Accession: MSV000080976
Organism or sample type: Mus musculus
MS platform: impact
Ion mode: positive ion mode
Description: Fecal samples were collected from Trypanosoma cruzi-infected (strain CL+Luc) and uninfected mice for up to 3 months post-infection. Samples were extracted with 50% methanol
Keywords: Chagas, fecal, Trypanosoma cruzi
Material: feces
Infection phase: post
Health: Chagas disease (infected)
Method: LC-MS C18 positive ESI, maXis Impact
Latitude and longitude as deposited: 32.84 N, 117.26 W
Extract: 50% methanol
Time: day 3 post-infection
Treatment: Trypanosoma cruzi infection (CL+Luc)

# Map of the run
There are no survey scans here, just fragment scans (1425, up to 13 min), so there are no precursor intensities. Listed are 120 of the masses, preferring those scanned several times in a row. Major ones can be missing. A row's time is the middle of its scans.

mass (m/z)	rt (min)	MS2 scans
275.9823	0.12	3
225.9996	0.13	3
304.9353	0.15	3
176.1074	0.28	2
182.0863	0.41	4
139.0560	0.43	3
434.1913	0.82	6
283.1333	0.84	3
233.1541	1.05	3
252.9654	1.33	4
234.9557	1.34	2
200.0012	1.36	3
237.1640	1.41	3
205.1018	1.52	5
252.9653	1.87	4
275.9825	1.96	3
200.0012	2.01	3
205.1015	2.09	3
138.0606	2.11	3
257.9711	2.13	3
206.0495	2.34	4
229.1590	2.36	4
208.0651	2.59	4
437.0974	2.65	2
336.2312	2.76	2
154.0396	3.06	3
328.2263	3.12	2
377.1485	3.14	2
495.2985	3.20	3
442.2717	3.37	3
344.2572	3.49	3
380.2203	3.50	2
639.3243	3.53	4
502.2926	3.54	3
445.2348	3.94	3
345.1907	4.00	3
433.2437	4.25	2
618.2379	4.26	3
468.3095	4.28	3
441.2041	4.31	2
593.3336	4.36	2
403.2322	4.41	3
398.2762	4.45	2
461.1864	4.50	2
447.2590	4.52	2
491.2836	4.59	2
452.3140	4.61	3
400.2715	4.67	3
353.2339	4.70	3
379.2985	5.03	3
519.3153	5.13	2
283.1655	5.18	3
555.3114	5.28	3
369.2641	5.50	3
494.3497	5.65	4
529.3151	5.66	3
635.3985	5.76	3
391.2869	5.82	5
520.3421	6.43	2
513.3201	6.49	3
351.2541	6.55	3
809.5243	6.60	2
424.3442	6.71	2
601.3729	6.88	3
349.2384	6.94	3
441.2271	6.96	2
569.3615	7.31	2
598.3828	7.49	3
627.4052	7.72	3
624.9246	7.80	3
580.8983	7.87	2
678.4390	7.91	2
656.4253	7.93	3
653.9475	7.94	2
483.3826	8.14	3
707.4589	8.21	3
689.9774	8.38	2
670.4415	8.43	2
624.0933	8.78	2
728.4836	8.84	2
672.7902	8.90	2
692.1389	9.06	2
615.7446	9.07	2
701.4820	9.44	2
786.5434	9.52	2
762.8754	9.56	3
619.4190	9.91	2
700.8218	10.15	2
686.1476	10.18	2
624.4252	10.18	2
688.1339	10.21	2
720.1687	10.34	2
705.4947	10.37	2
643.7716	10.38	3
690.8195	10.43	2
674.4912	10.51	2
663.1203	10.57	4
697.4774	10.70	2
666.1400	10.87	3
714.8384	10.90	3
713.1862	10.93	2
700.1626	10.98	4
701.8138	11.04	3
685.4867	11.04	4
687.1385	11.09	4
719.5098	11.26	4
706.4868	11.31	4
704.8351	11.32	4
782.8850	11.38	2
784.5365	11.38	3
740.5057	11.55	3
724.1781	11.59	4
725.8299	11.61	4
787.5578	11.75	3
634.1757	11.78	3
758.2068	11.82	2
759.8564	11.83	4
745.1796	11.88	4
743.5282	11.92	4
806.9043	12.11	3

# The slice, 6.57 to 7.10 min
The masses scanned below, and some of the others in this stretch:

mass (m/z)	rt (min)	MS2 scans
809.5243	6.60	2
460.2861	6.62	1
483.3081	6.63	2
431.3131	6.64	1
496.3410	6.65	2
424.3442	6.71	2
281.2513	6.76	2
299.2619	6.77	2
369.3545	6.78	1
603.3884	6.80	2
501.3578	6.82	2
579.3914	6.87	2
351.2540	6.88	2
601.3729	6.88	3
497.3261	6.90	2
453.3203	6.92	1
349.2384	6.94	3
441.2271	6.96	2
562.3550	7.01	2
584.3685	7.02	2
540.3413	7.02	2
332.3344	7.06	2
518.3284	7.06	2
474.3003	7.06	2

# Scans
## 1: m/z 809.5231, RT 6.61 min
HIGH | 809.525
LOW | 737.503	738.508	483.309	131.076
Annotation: Ion formula probably C39H78NaO15+. Another ion of the same compound would help confirm this. Estimated probability 0.72.

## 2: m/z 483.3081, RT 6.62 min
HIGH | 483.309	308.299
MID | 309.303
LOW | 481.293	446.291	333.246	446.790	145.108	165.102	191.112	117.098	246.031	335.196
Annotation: Ion formula probably C28H44NaO5+. Another ion of the same compound would help confirm this.

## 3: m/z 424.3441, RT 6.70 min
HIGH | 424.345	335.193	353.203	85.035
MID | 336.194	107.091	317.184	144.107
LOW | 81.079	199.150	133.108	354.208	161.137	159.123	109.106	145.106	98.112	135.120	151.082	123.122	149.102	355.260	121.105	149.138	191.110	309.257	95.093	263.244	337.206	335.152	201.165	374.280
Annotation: Ion formula probably C25H46NO4+. Some main peaks are unassigned, so the spectrum may be mixed.

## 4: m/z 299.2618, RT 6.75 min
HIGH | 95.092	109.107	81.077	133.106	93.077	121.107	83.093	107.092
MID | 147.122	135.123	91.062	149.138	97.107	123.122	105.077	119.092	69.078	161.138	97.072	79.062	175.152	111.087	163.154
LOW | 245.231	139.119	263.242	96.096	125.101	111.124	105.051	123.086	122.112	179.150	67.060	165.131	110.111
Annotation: Composition C18H35O3+; not identified further. Another ion of the same compound would help confirm this. Some main peaks are unassigned, so the spectrum may be mixed.

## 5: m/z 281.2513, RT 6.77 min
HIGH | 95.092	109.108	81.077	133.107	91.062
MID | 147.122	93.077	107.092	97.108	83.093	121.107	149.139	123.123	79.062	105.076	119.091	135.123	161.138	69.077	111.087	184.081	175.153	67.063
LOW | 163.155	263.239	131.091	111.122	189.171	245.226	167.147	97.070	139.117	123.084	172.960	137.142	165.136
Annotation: Composition C18H33O2+; not identified further. Some main peaks are unassigned, so the spectrum may be mixed.

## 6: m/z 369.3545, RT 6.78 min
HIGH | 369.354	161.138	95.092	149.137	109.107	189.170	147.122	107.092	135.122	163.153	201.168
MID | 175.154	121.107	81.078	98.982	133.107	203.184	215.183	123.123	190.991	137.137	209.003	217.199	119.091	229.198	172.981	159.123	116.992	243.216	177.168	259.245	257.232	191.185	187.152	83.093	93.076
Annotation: Ion formula probably C27H45+. Some main peaks are unassigned, so the spectrum may be mixed.

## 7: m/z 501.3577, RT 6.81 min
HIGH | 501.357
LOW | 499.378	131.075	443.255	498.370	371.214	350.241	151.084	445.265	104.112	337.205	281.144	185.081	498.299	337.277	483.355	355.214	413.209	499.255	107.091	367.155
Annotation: Ion formula probably C29H50NaO5+. Another ion of the same compound would help confirm this.

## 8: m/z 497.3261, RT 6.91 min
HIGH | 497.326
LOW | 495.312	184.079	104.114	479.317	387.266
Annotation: Ion formula probably C29H46NaO5+. This scan alone may not settle the call.

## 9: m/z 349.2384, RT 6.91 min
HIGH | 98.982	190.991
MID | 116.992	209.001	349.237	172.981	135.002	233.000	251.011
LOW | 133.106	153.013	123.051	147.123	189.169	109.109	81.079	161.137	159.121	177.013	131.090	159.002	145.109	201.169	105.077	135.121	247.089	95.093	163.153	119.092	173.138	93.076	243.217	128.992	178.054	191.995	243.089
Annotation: Ion formula probably C21H33O4+. This scan alone may not settle the call. Some main peaks are unassigned, so the spectrum may be mixed.

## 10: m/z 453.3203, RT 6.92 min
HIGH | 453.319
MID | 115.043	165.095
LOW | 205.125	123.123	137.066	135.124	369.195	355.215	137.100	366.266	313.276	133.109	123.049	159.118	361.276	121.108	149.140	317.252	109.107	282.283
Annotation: Composition C24H46NaO6+; not identified further. This scan alone may not settle the call.

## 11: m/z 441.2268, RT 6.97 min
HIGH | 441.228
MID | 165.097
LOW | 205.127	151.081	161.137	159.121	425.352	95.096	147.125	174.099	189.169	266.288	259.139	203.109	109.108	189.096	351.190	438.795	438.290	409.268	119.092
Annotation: Ion formula probably C24H34NaO6+.

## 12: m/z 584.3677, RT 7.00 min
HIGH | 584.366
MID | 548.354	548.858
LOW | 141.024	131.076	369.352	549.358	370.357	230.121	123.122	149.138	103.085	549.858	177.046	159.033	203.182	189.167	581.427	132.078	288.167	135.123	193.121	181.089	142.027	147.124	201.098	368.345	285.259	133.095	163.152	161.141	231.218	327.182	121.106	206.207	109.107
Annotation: Small ions: 161.141 C6H17N4O+, 147.124 C5H15N4O+.

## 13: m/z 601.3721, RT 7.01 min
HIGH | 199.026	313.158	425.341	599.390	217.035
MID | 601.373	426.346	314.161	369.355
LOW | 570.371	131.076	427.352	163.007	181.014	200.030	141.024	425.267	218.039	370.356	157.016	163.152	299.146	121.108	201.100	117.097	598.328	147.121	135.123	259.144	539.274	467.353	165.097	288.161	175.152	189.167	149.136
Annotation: Ion formula probably C33H54NaO8+. Another ion of the same compound would help confirm this. Estimated probability 0.89.
Peak formulas, by exact mass:
  601.373 C33H54NaO8+ precursor
  425.341 C27H46NaO2+ (loss of C6H8O6)
  425.267 C25H38NaO4+ (loss of C8H16O4)
  369.355 C27H45+
  217.035 C8H9O7+
  199.026 C8H7O6+
  181.014 C8H5O5+

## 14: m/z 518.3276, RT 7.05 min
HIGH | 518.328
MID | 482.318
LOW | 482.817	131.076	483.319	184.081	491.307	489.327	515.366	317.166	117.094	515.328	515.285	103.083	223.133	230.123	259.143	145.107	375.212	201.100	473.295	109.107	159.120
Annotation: Ion formula probably C26H49NO7P+. This scan alone may not settle the call.

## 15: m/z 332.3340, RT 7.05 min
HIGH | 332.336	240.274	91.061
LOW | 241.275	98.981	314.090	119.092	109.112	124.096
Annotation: Composition C23H42N+; not identified further. This scan alone may not settle the call. Some main peaks are unassigned, so the spectrum may be mixed.

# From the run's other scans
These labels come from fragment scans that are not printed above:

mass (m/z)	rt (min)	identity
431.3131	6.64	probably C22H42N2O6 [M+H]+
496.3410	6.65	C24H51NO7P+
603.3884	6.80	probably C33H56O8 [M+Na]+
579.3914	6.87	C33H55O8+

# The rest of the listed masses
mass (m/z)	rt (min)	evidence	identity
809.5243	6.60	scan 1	tentatively C39H78NaO15+
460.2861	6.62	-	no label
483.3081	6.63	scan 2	tentatively C28H44NaO5+
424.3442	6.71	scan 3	tentatively C25H46NO4+ (the spectrum may be mixed)
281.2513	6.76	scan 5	probably C18H33O2+ (the spectrum may be mixed)
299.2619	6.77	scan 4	probably C18H35O3+ (the spectrum may be mixed)
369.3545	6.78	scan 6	tentatively C27H45+ (the spectrum may be mixed)
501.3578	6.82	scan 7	tentatively C29H50NaO5+
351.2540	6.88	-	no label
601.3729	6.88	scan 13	tentatively C33H54NaO8+
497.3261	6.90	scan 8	tentatively C29H46NaO5+
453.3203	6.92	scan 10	probably C24H46NaO6+
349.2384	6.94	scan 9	tentatively C21H33O4+ (the spectrum may be mixed)
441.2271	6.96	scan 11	tentatively C24H34NaO6+
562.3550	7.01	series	probably an ethoxylated polymer, in a series with steps of C2H4O
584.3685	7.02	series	probably an ethoxylated polymer, in a series with steps of C2H4O
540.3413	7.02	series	probably an ethoxylated polymer, in a series with steps of C2H4O
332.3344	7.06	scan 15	probably C23H42N+ (the spectrum may be mixed)
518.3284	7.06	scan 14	tentatively C26H49NO7P+, in a PEG-type series, so probably a contaminant
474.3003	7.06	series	probably an ethoxylated polymer, in a series with steps of C2H4O